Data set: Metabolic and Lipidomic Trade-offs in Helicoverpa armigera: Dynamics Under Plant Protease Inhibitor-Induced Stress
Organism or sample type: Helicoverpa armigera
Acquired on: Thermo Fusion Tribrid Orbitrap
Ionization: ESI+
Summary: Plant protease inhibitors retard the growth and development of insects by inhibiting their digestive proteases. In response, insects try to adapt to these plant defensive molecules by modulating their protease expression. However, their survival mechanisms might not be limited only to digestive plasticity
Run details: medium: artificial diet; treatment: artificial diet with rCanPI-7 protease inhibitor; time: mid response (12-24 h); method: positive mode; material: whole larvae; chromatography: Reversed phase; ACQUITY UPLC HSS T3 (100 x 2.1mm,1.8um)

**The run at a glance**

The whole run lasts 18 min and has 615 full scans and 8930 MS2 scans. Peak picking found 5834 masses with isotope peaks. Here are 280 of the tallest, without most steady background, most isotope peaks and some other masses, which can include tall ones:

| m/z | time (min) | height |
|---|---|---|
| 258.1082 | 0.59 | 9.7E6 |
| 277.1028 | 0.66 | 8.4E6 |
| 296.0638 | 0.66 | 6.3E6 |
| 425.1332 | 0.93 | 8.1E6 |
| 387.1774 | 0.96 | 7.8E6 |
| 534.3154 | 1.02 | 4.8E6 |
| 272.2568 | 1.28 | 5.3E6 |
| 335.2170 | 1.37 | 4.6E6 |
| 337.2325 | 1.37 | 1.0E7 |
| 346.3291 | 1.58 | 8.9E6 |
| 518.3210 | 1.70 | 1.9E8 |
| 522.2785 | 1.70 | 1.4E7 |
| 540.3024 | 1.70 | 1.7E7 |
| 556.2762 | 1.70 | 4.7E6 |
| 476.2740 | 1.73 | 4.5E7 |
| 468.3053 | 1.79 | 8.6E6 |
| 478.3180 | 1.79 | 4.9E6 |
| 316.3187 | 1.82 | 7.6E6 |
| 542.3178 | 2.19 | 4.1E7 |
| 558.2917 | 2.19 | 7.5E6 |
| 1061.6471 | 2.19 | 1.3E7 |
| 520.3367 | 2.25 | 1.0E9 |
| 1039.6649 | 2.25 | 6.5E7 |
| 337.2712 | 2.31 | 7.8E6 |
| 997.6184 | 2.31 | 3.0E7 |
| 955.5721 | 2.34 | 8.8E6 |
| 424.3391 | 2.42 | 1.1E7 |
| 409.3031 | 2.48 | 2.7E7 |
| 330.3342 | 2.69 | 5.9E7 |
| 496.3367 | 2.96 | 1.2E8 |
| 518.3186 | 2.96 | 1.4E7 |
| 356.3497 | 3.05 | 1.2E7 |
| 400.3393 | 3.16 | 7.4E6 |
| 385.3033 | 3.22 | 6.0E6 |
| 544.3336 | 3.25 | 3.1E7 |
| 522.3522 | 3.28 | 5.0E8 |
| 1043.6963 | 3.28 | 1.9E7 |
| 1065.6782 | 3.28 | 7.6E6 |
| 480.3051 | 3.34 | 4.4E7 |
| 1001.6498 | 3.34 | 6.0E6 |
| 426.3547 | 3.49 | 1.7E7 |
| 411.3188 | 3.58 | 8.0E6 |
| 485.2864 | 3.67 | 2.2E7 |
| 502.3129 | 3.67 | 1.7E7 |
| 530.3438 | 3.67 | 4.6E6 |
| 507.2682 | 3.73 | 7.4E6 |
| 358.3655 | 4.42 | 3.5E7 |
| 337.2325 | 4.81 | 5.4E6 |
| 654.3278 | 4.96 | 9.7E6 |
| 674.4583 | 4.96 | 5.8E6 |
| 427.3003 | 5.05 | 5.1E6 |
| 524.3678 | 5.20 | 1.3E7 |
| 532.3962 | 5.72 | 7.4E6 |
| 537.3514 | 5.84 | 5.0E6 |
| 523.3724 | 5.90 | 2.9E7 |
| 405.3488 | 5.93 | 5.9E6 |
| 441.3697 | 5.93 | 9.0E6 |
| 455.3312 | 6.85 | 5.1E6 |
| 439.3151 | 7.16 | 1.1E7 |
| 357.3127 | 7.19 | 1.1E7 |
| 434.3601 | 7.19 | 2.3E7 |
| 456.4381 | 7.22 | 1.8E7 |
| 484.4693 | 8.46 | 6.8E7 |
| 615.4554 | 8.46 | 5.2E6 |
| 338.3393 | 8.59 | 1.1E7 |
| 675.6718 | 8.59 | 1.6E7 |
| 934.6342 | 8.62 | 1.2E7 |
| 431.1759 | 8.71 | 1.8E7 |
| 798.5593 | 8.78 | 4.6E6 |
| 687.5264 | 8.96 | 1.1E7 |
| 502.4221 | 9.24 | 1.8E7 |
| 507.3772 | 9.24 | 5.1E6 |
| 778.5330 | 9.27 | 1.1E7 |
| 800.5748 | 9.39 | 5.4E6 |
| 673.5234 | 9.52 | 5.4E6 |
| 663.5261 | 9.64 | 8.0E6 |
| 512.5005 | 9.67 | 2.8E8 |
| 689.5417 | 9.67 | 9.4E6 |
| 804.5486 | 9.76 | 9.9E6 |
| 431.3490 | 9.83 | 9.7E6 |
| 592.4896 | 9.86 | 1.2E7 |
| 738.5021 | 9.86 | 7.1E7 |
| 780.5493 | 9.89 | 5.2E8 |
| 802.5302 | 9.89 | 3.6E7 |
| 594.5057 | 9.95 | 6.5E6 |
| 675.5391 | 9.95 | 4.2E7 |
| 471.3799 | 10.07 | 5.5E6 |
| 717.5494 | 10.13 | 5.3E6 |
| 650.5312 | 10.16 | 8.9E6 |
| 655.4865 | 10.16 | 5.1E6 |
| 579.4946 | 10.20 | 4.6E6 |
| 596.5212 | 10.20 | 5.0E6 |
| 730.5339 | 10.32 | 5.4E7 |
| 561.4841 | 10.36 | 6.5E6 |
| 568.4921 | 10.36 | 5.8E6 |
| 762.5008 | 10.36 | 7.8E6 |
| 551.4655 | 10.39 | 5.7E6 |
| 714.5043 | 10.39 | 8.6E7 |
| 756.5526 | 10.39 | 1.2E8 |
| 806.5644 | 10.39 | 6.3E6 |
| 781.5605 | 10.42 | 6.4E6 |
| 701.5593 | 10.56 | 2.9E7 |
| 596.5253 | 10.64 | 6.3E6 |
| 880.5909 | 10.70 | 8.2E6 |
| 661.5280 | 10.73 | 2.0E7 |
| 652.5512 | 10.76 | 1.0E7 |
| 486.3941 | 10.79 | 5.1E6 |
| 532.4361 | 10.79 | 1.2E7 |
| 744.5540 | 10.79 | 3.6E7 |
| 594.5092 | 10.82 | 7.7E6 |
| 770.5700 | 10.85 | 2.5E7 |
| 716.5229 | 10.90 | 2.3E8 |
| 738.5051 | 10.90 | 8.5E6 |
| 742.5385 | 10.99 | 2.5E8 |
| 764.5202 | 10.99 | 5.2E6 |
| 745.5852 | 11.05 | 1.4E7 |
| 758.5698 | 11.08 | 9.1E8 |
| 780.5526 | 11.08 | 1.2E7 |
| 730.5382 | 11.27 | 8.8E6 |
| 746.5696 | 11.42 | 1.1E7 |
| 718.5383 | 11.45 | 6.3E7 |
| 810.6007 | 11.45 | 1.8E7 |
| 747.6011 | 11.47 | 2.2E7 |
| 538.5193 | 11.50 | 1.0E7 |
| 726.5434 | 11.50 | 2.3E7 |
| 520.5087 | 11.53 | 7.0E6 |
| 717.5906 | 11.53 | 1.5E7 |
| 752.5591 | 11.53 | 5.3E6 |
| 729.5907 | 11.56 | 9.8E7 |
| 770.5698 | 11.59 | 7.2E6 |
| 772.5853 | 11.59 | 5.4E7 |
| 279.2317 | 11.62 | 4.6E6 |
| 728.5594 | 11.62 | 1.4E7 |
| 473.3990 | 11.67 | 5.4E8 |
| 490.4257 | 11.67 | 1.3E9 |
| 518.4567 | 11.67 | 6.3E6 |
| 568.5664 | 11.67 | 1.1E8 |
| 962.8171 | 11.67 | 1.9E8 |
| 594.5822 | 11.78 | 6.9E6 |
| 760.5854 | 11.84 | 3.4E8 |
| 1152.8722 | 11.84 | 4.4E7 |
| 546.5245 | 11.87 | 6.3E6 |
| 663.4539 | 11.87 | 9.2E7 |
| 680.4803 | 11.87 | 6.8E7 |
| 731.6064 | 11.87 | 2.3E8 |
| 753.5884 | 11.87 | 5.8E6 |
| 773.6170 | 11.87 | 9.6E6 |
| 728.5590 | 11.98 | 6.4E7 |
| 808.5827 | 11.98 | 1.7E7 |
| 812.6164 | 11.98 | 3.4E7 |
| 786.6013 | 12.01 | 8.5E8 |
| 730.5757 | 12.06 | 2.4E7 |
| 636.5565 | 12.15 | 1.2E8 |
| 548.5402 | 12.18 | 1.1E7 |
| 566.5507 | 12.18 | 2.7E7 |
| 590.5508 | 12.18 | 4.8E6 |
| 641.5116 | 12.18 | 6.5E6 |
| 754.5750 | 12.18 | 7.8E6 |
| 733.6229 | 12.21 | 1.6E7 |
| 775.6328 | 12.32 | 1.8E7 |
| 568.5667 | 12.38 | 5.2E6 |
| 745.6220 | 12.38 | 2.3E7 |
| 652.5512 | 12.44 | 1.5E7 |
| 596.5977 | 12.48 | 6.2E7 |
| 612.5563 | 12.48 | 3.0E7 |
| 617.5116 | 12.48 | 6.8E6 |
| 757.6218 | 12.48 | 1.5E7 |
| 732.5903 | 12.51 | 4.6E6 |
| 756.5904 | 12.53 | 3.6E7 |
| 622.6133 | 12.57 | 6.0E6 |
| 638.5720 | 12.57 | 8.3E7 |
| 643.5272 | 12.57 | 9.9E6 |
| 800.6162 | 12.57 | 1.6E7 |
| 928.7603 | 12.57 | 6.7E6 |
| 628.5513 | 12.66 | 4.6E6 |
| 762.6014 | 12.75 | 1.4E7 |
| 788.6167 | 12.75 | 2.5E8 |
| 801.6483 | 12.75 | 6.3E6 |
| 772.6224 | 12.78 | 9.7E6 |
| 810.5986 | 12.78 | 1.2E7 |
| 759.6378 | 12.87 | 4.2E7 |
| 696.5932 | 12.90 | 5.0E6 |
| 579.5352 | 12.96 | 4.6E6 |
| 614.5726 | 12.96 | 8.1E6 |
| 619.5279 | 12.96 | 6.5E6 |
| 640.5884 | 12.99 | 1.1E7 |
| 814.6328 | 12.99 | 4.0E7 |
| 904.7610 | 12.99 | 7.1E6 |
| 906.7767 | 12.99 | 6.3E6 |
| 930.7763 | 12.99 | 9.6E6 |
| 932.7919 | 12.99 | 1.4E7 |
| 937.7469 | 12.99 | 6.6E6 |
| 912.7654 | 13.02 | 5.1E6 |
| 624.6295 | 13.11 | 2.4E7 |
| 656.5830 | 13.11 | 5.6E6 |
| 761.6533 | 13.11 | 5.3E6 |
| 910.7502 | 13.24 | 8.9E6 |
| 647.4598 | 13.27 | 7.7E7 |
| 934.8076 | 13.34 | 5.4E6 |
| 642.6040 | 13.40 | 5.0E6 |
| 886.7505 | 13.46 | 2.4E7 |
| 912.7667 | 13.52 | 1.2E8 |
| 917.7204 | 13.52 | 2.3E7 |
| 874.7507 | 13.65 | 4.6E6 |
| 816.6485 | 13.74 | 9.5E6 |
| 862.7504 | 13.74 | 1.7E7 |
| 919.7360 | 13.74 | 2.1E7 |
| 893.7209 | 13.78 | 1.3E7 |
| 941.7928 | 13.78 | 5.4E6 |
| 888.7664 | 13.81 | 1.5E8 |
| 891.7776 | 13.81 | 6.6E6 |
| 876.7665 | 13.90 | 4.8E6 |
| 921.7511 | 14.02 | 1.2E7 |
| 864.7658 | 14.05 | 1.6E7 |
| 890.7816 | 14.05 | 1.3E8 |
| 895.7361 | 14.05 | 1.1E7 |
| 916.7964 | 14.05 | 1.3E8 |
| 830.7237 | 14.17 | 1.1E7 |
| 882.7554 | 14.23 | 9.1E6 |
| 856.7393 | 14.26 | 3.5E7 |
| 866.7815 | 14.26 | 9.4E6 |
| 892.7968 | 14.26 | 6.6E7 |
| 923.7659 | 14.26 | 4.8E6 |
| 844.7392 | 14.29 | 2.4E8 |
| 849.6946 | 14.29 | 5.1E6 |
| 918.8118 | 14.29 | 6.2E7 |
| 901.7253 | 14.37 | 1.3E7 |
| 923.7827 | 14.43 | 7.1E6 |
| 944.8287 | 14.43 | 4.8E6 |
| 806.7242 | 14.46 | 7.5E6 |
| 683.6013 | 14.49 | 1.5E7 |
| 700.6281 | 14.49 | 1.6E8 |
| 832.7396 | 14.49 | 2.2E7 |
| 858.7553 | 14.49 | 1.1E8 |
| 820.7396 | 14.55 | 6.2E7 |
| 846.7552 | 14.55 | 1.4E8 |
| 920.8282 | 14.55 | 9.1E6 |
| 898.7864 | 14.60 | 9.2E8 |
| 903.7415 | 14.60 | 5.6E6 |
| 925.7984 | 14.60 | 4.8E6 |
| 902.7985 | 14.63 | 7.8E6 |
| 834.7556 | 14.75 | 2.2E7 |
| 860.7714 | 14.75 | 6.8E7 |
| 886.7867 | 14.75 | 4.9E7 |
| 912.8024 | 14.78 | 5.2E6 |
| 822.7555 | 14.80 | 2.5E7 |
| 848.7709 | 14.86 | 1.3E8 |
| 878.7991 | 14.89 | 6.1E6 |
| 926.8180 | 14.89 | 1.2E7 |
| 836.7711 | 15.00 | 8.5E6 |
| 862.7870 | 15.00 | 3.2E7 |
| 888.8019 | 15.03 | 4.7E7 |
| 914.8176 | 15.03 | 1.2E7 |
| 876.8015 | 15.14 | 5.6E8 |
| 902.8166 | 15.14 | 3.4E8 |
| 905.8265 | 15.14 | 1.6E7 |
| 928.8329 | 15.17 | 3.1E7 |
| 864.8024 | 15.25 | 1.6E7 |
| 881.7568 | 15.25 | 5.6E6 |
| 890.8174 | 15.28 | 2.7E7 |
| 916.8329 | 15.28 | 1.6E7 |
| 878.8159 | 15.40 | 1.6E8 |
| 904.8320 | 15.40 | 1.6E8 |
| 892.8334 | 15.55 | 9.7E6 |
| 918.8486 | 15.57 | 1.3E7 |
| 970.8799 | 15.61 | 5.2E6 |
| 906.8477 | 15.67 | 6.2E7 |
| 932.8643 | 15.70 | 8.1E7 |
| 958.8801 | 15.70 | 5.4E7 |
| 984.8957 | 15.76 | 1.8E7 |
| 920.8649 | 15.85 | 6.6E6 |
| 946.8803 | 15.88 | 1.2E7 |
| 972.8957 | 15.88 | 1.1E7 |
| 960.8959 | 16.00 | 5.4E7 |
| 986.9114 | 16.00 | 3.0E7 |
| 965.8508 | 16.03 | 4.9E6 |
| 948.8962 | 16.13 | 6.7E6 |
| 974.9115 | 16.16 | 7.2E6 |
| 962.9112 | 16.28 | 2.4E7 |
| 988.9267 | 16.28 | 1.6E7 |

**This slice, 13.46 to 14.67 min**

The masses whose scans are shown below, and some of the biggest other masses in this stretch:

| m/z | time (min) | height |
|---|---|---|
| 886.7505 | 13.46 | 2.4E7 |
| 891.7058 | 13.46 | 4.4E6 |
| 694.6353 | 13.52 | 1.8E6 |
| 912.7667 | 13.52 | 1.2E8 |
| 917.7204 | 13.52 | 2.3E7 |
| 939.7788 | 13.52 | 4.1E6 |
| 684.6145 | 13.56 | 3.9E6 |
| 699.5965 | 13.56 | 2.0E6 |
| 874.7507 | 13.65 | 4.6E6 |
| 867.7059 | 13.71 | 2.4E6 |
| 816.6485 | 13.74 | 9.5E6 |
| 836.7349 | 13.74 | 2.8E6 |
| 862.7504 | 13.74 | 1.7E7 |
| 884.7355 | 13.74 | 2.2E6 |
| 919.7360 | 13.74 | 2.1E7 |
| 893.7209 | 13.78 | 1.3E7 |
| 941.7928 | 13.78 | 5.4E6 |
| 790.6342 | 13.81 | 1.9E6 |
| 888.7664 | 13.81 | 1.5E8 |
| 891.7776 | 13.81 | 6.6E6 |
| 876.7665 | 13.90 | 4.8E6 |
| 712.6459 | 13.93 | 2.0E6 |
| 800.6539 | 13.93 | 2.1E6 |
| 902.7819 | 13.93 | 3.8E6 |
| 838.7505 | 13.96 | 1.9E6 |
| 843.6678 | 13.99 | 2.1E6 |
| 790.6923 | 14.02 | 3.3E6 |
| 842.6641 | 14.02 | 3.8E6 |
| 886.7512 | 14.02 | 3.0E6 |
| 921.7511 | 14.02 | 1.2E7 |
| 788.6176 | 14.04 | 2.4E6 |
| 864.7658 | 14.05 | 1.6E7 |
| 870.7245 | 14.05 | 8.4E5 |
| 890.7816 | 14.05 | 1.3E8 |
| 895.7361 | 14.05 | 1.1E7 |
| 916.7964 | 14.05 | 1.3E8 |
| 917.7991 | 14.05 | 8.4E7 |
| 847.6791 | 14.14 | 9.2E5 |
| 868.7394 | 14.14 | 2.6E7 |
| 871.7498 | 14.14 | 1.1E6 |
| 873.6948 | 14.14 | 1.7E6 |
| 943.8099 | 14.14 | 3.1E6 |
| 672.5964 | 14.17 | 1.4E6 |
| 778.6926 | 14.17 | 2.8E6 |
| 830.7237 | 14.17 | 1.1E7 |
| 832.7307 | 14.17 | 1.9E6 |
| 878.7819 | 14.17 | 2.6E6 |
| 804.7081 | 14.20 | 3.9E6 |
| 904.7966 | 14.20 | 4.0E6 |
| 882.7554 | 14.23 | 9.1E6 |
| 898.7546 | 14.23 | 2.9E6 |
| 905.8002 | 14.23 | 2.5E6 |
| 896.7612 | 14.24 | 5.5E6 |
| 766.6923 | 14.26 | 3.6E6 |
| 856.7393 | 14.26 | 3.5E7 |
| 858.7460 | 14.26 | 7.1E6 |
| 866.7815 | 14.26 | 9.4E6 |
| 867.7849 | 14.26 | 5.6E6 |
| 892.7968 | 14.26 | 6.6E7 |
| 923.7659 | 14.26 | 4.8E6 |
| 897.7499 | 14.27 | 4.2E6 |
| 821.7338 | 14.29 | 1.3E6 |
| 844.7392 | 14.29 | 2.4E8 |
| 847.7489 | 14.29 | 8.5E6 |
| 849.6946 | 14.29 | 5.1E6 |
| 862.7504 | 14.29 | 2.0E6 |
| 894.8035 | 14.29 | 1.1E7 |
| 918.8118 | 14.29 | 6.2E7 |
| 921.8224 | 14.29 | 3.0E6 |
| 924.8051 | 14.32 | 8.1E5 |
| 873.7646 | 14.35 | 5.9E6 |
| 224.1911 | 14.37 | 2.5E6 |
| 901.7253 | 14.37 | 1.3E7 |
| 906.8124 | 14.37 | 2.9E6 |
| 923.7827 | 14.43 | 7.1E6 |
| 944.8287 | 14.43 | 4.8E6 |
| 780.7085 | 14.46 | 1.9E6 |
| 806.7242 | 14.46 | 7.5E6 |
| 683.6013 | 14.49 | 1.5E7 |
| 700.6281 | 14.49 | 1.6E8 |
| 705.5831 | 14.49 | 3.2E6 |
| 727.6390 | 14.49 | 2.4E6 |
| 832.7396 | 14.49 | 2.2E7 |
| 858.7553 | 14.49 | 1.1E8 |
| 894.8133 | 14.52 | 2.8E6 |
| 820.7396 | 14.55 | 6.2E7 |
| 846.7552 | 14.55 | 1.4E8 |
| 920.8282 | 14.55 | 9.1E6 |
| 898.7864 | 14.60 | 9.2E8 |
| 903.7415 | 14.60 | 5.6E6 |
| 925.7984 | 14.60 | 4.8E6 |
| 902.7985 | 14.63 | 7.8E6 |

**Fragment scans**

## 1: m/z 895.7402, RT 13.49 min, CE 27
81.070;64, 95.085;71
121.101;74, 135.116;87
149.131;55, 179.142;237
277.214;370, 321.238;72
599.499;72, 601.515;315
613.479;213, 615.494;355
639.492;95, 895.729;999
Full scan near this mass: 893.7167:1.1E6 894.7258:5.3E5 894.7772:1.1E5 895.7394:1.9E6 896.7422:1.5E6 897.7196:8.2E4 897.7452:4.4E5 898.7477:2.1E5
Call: Tentative composition C55H100NaO7+.
Peak assignments: 81.070 C6H9+; 95.085 C7H11+; 121.101 C9H13+; 135.116 C10H15+; 149.131 C11H17+; 179.142 C12H19O+; 639.492 C39H68NaO5+; 895.729 C55H100NaO7+ precursor

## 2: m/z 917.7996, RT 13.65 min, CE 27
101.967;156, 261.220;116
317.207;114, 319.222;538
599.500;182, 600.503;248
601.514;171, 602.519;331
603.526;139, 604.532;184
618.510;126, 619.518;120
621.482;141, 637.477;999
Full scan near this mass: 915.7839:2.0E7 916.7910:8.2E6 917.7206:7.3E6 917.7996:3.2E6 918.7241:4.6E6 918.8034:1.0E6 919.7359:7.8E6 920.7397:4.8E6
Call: The ion is C57H106NO7+. Likely class: Glycerolipids. The selected precursor is its M+1 isotope peak. The spectrum may be mixed.

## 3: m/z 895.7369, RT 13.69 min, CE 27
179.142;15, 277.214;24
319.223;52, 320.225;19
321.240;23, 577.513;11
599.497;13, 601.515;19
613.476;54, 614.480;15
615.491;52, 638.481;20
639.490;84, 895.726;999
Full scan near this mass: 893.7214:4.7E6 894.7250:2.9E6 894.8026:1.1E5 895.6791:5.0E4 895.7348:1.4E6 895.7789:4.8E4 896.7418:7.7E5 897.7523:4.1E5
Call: Tentative composition C55H100NaO7+.
Peak assignments: 179.142 C12H19O+; 639.490 C39H68NaO5+; 895.726 C55H100NaO7+ precursor

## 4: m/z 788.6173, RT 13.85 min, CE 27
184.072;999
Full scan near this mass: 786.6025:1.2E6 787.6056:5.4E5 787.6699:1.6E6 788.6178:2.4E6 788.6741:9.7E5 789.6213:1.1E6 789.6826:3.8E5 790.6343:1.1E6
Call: Fragments are those of a phosphatidylcholine. Mass fits PC 36:1, C44H86NO8P, as [M+H]+.
Peak assignments: 184.072 C5H15NO4P+

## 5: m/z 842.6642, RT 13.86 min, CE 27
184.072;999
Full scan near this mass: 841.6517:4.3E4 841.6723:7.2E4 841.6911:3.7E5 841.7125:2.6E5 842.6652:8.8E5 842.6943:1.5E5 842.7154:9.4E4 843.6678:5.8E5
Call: Likely formula C48H92NO8P ([M+H]+, ion C48H93NO8P+). Likely class: Glycerophospholipids.
Peak assignments: 184.072 C5H15NO4P+

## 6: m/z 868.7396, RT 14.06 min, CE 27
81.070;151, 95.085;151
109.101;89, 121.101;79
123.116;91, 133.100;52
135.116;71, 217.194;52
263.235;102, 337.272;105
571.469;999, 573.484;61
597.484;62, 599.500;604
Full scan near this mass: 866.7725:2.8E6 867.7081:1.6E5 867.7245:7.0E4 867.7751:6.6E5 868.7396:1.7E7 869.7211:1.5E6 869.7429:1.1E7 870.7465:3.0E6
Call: [M+NH4]+ of TG 52:6, C55H94O6 (rule-based lipid annotation).
Peak assignments: 81.070 C6H9+; 95.085 C7H11+; 109.101 C8H13+; 121.101 C9H13+; 123.116 C9H15+; 133.100 C10H13+; 135.116 C10H15+; 217.194 C16H25+; 263.235 C18H31O+; 337.272 C21H37O3+; 571.469 C37H63O4+; 573.484 C37H65O4+; 597.484 C39H65O4+; 599.500 C39H67O4+

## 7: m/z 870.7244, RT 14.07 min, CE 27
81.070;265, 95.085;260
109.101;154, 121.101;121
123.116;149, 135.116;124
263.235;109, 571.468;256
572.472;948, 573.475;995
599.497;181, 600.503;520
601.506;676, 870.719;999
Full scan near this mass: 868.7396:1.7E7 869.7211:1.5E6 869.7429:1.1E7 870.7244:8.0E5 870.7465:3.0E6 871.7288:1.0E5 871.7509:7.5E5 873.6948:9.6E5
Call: Tentative composition C53H98NaO7+. Likely class: Glycerolipids. The selected precursor is its M+1 isotope peak. The spectrum may be mixed.

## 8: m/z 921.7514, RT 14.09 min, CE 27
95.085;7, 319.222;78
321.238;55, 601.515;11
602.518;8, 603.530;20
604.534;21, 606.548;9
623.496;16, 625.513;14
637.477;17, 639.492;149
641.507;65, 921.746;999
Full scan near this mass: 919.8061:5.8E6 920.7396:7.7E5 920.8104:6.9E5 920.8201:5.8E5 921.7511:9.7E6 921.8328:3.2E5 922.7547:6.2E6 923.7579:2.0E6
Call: Tentative composition C57H102NaO7+.
Peak assignments: 95.085 C7H11+; 637.477 C39H66NaO5+; 921.746 C57H102NaO7+ precursor

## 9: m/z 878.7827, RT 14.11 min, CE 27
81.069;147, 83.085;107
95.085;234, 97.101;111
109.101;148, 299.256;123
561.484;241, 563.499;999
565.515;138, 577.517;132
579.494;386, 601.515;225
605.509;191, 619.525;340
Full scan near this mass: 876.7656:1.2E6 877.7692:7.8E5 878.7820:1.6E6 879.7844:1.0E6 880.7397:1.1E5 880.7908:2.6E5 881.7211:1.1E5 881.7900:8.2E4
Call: Likely formula C54H100O7 ([M+NH4]+, ion C54H104NO7+). Likely class: Glycerolipids.
Peak assignments: 81.069 C6H9+; 83.085 C6H11+; 95.085 C7H11+; 97.101 C7H13+; 109.101 C8H13+; 299.256 C18H35O3+; 561.484 C36H65O4+; 563.499 C36H67O4+; 565.515 C36H69O4+; 577.517 C37H69O4+; 579.494 C36H67O5+; 605.509 C38H69O5+; 619.525 C39H71O5+

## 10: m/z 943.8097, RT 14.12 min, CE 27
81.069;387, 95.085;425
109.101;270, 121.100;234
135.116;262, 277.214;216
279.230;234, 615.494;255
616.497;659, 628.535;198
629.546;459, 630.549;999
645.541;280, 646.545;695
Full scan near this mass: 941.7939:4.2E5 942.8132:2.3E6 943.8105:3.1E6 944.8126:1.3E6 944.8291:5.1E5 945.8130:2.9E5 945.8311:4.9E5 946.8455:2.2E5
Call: Tentative composition C58H107N2O7+. Another ion of the same compound would help confirm this.
Peak assignments: 81.069 C6H9+; 95.085 C7H11+; 109.101 C8H13+; 121.100 C9H13+; 135.116 C10H15+; 277.214 C18H29O2+; 279.230 C18H31O2+

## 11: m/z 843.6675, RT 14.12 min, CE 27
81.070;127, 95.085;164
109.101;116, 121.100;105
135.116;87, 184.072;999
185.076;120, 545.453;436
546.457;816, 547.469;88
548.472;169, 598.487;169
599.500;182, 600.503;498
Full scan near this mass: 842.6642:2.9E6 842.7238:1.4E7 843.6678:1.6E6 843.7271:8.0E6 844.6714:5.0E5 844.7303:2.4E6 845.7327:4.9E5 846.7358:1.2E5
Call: Likely the lipid PC 40:2 (C48H92NO8P, [M+H]+). The selected precursor is its M+1 isotope peak. The spectrum may be mixed.

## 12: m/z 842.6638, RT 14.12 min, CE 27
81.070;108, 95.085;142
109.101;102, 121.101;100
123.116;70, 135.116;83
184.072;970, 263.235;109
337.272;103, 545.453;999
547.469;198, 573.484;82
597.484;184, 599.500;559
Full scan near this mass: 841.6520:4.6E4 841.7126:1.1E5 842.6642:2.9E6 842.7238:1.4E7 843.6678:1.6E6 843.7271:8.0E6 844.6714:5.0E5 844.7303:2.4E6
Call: Small ions: 135.116 C10H15+, 123.116 C9H15+, 121.101 C9H13+, 109.101 C8H13+, 95.085 C7H11+, 81.070 C6H9+. The spectrum may be mixed.

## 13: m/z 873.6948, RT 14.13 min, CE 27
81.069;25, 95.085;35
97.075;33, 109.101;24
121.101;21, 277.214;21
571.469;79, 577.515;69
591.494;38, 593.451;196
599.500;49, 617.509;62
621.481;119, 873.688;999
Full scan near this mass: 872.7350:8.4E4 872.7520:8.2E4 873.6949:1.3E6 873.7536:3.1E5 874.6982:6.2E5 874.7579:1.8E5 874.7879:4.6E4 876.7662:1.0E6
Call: Comes out with scan 6, and together they fit one molecule, C55H94O6, as [M+NH4]+ there and [M+Na]+ here. The ion is then C55H94NaO6+.
Peak assignments: 81.069 C6H9+; 95.085 C7H11+; 109.101 C8H13+; 121.101 C9H13+; 873.688 C55H94NaO6+ precursor

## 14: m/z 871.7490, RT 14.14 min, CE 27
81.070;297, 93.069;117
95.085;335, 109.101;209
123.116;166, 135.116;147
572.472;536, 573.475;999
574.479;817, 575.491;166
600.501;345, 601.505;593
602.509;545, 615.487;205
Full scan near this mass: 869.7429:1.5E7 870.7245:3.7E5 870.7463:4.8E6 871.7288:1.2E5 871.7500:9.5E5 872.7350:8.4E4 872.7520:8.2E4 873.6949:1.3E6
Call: The ion is C54H99N2O6+. Another ion of the same compound would help confirm this.
Peak assignments: 81.070 C6H9+; 93.069 C7H9+; 95.085 C7H11+; 109.101 C8H13+; 123.116 C9H15+; 135.116 C10H15+; 574.479 C36H64NO4+; 602.509 C38H68NO4+

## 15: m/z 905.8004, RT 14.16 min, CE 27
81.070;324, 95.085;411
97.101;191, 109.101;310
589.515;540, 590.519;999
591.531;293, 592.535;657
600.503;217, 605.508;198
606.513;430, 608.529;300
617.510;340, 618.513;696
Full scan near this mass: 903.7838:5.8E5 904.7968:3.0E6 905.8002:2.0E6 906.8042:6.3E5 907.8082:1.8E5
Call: Tentative composition C56H106NO7+.

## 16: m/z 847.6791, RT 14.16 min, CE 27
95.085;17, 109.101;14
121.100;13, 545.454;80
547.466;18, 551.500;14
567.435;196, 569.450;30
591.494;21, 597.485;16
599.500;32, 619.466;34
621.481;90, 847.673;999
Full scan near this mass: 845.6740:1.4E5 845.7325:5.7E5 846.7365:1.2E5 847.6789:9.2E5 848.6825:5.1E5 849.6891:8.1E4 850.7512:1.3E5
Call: Tentative composition C53H92NaO6+.
Peak assignments: 95.085 C7H11+; 109.101 C8H13+; 121.100 C9H13+; 619.466 C39H64NaO4+; 847.673 C53H92NaO6+ precursor

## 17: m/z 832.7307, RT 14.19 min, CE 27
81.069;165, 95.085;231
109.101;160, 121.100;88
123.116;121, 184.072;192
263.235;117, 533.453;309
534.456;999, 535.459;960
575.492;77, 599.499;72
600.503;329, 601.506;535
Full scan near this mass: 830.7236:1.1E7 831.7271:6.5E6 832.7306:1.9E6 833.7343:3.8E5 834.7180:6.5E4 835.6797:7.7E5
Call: Tentative composition C52H96NO6+. The selected precursor is its M+2 isotope peak.

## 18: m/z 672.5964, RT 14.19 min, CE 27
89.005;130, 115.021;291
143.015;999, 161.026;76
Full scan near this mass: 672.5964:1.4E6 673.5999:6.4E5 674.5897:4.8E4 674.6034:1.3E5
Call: Tentatively hexadecyl 3-(3-octadecoxy-3-oxopropyl)sulfanylpropanoate, CCCCCCCCCCCCCCCCCCOC(=O)CCSCCC(=O)OCCCCCCCCCCCCCCCC or a related isomer (C40H78O4S, [M+NH4]+).
Peak assignments: 89.005 C3H5OS+; 115.021 C5H7OS+; 143.015 C6H7O2S+; 161.026 C6H9O3S+

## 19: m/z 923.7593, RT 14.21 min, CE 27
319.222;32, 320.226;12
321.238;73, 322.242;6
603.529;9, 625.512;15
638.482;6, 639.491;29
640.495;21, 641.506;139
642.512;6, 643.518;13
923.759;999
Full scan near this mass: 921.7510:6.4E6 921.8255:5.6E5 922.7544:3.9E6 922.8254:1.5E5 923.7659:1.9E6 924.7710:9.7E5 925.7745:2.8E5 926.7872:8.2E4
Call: Tentative composition C57H104NaO7+.
Peak assignments: 639.491 C39H68NaO5+; 643.518 C39H72NaO5+; 923.759 C57H104NaO7+ precursor

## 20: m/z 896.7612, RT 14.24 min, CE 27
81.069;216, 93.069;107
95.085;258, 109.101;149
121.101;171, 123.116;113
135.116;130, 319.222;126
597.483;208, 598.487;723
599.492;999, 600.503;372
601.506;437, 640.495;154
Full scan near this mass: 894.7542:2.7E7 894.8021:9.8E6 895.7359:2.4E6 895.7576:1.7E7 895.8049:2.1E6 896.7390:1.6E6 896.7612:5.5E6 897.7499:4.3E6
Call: The ion is C57H102NO6+. Likely class: Glycerolipids. This scan alone may not settle the call.
Peak assignments: 81.069 C6H9+; 93.069 C7H9+; 95.085 C7H11+; 109.101 C8H13+; 121.101 C9H13+; 123.116 C9H15+; 135.116 C10H15+; 597.483 C39H65O4+; 640.495 C40H66NO5+

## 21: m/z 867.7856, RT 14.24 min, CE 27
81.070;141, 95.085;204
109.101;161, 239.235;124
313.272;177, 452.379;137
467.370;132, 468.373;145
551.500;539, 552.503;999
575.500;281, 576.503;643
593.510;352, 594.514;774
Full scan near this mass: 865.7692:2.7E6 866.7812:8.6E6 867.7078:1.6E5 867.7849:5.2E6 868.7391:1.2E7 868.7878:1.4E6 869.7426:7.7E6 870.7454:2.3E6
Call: Tentative composition C53H104NO7+.

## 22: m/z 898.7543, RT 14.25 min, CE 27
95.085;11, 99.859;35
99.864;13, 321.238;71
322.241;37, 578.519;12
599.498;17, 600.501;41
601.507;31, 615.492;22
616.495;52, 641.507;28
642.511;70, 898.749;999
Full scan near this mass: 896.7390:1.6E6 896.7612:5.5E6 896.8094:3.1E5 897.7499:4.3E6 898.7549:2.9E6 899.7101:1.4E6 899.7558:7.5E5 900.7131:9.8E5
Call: Small ions: 95.085 C7H11+.

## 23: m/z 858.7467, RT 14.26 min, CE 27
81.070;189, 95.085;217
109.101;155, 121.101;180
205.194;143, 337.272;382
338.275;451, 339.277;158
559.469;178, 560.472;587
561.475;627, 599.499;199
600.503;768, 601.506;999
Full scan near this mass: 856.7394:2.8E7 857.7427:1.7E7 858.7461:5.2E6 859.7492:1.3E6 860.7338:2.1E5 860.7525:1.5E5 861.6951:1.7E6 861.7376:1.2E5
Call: Tentative composition C54H98NO6+. Likely class: Glycerolipids. The selected precursor is its M+2 isotope peak.

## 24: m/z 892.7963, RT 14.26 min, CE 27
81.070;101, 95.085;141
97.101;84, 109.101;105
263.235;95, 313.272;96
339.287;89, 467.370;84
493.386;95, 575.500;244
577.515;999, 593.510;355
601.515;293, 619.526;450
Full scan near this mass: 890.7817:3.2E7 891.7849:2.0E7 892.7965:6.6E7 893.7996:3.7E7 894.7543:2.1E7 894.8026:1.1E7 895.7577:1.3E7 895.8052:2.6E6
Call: Likely formula C55H102O7 ([M+NH4]+, ion C55H106NO7+). Likely class: Glycerolipids.
Peak assignments: 81.070 C6H9+; 95.085 C7H11+; 97.101 C7H13+; 109.101 C8H13+; 263.235 C18H31O+; 313.272 C19H37O3+; 339.287 C21H39O3+; 467.370 C28H51O5+; 493.386 C30H53O5+; 575.500 C37H67O4+; 577.515 C37H69O4+; 593.510 C37H69O5+; 619.526 C39H71O5+

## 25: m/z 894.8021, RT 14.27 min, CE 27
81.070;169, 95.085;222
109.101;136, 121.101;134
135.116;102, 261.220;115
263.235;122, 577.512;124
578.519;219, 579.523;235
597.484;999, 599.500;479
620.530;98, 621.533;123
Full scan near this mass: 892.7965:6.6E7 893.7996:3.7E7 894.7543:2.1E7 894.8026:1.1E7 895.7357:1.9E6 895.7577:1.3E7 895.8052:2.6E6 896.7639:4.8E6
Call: Tentative composition C55H106NO7+. Likely class: Glycerolipids. The selected precursor is its M+2 isotope peak. The spectrum may be mixed.

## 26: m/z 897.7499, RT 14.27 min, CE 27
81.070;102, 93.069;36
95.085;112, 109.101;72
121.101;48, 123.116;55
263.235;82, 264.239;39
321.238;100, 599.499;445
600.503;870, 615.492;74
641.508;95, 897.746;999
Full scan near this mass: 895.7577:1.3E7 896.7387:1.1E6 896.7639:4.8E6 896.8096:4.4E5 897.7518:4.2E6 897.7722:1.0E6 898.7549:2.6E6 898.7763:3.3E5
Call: Tentative composition C57H101O7+. Another ion of the same compound would help confirm this.
Peak assignments: 81.070 C6H9+; 93.069 C7H9+; 95.085 C7H11+; 109.101 C8H13+; 121.101 C9H13+; 123.116 C9H15+; 263.235 C18H31O+; 321.238 C20H33O3+; 599.499 C39H67O4+; 615.492 C39H67O5+; 641.508 C41H69O5+; 897.746 C57H101O7+ precursor

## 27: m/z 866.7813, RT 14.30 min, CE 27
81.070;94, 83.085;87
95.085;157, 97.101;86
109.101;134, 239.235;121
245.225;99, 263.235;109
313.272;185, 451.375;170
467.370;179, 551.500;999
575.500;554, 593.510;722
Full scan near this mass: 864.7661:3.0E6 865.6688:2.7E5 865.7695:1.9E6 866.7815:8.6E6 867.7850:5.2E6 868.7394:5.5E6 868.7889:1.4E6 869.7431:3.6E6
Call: The ion is C53H104NO7+. Likely class: Glycerolipids.
Peak assignments: 81.070 C6H9+; 83.085 C6H11+; 95.085 C7H11+; 97.101 C7H13+; 109.101 C8H13+; 239.235 C16H31O+; 245.225 C18H29+; 263.235 C18H31O+; 313.272 C19H37O3+; 451.375 C28H51O4+; 467.370 C28H51O5+; 551.500 C35H67O4+; 593.510 C37H69O5+

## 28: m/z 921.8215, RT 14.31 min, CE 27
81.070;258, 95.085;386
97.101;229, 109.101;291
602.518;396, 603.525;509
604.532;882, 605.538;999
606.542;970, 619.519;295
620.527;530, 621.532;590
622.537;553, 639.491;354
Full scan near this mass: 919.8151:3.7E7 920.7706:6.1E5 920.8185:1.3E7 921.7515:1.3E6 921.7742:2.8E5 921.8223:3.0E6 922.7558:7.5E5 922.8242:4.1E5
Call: The ion is C56H109N2O7+. Another ion of the same compound would help confirm this.
Peak assignments: 81.070 C6H9+; 95.085 C7H11+; 97.101 C7H13+; 109.101 C8H13+; 603.525 C34H71N2O6+; 604.532 C38H70NO4+; 605.538 C34H73N2O6+; 606.542 C38H72NO4+; 619.519 C34H71N2O7+; 622.537 C38H72NO5+; 639.491 C36H67N2O7+

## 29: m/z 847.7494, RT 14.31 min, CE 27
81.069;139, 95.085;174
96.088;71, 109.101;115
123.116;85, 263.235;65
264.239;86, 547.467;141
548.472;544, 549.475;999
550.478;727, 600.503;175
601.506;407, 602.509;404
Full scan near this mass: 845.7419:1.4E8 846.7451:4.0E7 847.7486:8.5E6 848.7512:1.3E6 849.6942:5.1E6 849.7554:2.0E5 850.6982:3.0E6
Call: The ion is C52H99N2O6+. Another ion of the same compound would help confirm this.
Peak assignments: 81.069 C6H9+; 95.085 C7H11+; 109.101 C8H13+; 123.116 C9H15+; 263.235 C18H31O+; 550.478 C34H64NO4+; 602.509 C38H68NO4+

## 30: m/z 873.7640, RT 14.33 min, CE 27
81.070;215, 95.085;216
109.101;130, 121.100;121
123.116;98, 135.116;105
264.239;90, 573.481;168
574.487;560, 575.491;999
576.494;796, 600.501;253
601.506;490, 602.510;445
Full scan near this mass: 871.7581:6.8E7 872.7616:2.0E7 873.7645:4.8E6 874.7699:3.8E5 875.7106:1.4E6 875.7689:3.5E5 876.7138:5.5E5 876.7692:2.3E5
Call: The ion is C54H101N2O6+. Another ion of the same compound would help confirm this.
Peak assignments: 81.070 C6H9+; 95.085 C7H11+; 109.101 C8H13+; 121.100 C9H13+; 123.116 C9H15+; 135.116 C10H15+; 576.494 C36H66NO4+; 602.510 C38H68NO4+

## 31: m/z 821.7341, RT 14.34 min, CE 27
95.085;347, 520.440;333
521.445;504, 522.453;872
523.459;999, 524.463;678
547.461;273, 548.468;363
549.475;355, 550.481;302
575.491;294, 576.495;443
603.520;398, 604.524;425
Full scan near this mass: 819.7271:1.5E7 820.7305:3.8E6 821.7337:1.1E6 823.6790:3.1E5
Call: The ion is C50H97N2O6+. Another ion of the same compound would help confirm this.
Peak assignments: 95.085 C7H11+; 521.445 C28H61N2O6+; 522.453 C32H60NO4+; 524.463 C32H62NO4+; 547.461 C30H63N2O6+; 548.468 C34H62NO4+; 550.481 C34H64NO4+; 575.491 C32H67N2O6+; 576.495 C36H66NO4+; 604.524 C38H70NO4+

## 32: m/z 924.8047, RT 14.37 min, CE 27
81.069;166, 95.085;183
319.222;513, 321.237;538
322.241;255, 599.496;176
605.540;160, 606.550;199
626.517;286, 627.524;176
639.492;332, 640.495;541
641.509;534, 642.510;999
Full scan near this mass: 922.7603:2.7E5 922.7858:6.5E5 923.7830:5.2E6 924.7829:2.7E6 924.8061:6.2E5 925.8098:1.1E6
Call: Small ions: 95.085 C7H11+, 81.069 C6H9+. The spectrum may be mixed.

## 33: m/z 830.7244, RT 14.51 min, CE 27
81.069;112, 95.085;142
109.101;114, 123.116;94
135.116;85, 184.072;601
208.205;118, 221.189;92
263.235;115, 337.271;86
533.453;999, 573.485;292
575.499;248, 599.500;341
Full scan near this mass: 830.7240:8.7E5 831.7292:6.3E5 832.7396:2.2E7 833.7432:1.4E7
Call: triacylglycerol; TG 49:4; C52H92O6; [M+NH4]+.
Peak assignments: 81.069 C6H9+; 95.085 C7H11+; 109.101 C8H13+; 123.116 C9H15+; 135.116 C10H15+; 208.205 C14H26N+; 221.189 C15H25O+; 263.235 C18H31O+; 337.271 C21H37O3+; 533.453 C34H61O4+; 573.485 C37H65O4+; 575.499 C37H67O4+; 599.500 C39H67O4+

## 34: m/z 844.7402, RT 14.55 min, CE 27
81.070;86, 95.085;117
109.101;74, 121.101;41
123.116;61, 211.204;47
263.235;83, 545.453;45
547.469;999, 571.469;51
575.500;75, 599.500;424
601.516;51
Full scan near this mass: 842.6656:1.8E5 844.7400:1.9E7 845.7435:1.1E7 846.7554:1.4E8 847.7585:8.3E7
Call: triacylglycerol; TG 50:4; C53H94O6; [M+NH4]+.
Peak assignments: 81.070 C6H9+; 95.085 C7H11+; 109.101 C8H13+; 121.101 C9H13+; 123.116 C9H15+; 211.204 C14H27O+; 263.235 C18H31O+; 545.453 C35H61O4+; 547.469 C35H63O4+; 571.469 C37H63O4+; 575.500 C37H67O4+; 599.500 C39H67O4+; 601.516 C39H69O4+

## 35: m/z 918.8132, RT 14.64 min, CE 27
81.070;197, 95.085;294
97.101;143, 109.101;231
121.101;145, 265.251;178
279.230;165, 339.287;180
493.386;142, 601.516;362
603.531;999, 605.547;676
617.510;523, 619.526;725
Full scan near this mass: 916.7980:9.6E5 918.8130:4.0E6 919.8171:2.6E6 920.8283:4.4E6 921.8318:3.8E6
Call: Likely formula C57H104O7 ([M+NH4]+, ion C57H108NO7+). Likely class: Glycerolipids.
Peak assignments: 81.070 C6H9+; 95.085 C7H11+; 97.101 C7H13+; 109.101 C8H13+; 121.101 C9H13+; 265.251 C18H33O+; 279.230 C18H31O2+; 339.287 C21H39O3+; 493.386 C30H53O5+; 601.516 C39H69O4+; 603.531 C39H71O4+; 605.547 C39H73O4+; 617.510 C39H69O5+; 619.526 C39H71O5+

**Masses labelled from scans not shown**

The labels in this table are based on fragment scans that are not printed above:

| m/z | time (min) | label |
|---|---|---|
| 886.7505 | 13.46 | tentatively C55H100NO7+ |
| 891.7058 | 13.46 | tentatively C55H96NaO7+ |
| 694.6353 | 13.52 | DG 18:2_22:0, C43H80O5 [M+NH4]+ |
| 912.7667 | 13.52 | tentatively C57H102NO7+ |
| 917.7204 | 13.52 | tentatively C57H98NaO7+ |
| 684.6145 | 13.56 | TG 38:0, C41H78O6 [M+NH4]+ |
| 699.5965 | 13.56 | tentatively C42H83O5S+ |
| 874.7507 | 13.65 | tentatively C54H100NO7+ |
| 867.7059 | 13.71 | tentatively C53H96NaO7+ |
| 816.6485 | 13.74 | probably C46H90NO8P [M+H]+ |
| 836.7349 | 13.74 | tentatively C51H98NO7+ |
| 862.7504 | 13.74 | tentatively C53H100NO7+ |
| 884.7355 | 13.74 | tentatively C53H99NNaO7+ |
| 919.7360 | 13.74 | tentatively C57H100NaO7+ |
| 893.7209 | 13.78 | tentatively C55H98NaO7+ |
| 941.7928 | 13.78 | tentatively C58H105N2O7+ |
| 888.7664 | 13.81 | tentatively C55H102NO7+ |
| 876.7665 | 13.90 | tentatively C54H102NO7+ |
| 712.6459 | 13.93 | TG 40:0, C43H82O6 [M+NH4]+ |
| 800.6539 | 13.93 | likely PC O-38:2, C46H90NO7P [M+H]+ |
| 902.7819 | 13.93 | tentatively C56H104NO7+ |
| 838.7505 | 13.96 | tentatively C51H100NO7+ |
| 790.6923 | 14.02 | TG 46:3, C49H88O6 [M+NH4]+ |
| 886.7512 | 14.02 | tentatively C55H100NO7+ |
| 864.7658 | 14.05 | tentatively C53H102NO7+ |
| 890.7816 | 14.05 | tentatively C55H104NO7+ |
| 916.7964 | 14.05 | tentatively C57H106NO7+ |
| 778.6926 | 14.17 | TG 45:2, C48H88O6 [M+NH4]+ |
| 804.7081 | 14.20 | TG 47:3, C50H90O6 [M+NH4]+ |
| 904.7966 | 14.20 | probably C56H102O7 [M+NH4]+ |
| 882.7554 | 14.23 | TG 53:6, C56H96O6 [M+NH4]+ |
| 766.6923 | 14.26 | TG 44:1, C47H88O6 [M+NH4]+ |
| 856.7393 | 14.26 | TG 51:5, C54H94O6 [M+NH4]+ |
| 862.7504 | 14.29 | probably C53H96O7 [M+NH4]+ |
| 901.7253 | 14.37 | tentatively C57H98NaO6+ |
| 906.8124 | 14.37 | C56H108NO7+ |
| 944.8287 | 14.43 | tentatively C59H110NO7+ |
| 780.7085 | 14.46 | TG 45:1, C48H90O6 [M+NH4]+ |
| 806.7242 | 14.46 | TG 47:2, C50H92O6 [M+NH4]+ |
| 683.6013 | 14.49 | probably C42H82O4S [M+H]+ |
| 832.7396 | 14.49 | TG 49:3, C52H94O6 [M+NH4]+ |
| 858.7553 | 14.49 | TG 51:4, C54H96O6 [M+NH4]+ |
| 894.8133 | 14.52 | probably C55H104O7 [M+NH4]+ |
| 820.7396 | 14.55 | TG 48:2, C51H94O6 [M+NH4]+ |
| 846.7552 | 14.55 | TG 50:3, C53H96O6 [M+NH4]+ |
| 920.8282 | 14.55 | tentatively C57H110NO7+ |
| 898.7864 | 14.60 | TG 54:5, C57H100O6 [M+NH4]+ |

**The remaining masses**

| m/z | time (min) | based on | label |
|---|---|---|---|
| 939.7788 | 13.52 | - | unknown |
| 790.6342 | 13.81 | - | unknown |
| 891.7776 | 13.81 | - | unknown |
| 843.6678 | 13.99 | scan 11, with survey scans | probably an isotope peak of 842.6641 |
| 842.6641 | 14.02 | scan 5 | probably C48H92NO8P [M+H]+ |
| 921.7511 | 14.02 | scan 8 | tentatively C57H102NaO7+ |
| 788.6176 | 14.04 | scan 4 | PC 36:1, C44H86NO8P [M+H]+ |
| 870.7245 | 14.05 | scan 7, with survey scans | probably an isotope peak of 869.7216 |
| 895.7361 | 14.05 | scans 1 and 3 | tentatively C55H100NaO7+ |
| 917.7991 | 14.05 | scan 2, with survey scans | probably an isotope peak of 916.7964 |
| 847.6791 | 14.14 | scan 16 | tentatively C53H92NaO6+ |
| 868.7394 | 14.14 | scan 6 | TG 52:6, C55H94O6 [M+NH4]+ |
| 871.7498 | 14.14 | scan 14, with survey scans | probably an isotope peak of 868.7394, and not the ion that its scan alone suggests |
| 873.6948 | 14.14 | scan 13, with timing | probably [M+Na]+ of the molecule that gives 868.7394 (TG 52:6) |
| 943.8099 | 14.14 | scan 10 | tentatively C58H107N2O7+ |
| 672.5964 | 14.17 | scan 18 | tentatively hexadecyl 3-(3-octadecoxy-3-oxopropyl)sulfanylpropanoate or an isomer, C40H78O4S [M+NH4]+ |
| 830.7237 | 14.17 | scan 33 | TG 49:4, C52H92O6 [M+NH4]+ |
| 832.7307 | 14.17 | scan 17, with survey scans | probably an isotope peak of 830.7237 |
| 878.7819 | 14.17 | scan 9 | probably C54H100O7 [M+NH4]+ |
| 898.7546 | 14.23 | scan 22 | unknown |
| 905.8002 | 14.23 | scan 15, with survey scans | probably an isotope peak of 904.7966 |
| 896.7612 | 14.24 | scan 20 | probably C57H102NO6+ |
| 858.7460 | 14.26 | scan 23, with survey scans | probably an isotope peak of 856.7393 |
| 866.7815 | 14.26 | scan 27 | C53H104NO7+ |
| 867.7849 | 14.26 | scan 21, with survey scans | probably an isotope peak of 866.7815 |
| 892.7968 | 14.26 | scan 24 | probably C55H102O7 [M+NH4]+ |
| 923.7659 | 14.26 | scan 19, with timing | probably [M+Na]+ of the molecule that gives 918.8118 (C57H104O7) |
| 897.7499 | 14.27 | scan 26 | tentatively C57H101O7+ |
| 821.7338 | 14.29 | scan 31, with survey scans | probably an isotope peak of 818.7236, and not the ion that its scan alone suggests |
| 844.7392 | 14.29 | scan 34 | TG 50:4, C53H94O6 [M+NH4]+ |
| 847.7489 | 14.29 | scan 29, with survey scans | probably an isotope peak of 844.7392, and not the ion that its scan alone suggests |
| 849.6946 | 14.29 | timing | probably [M+Na]+ of the molecule that gives 844.7392 (TG 50:4) |
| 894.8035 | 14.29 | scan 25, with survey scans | probably an isotope peak of 892.7968 |
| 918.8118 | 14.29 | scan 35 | probably C57H104O7 [M+NH4]+ |
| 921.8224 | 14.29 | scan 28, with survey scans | probably an isotope peak of 918.8118, and not the ion that its scan alone suggests |
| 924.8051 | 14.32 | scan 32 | unknown |
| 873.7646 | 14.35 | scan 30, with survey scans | probably an isotope peak of 870.7549, and not the ion that its scan alone suggests |
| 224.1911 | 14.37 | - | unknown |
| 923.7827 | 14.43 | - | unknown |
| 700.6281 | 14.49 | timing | probably [M+NH4]+ of the molecule that gives 683.6013 (C42H82O4S) |
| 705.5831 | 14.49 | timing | probably [M+Na]+ of the molecule that gives 683.6013 (C42H82O4S) |
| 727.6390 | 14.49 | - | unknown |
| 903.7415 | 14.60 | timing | probably [M+Na]+ of the molecule that gives 898.7864 (TG 54:5) |
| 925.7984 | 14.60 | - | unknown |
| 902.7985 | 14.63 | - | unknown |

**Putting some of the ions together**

- At 14.14 min, 2 masses probably come from one molecule, TG 52:6 (C55H94O6): 868.7394 [M+NH4]+ and 873.6948 [M+Na]+.
- At 14.29 min, 2 masses probably come from one molecule, TG 50:4 (C53H94O6): 844.7392 [M+NH4]+ and 849.6946 [M+Na]+.
- At 14.29 min, 2 masses probably come from one molecule, C57H104O7: 918.8118 [M+NH4]+ and 923.7659 [M+Na]+.
- At 14.49 min, 3 masses probably come from one molecule, C42H82O4S: 683.6013 [M+H]+, 705.5831 [M+Na]+ and 700.6281 [M+NH4]+.
- At 14.60 min, 2 masses probably come from one molecule, TG 54:5 (C57H100O6): 898.7864 [M+NH4]+ and 903.7415 [M+Na]+.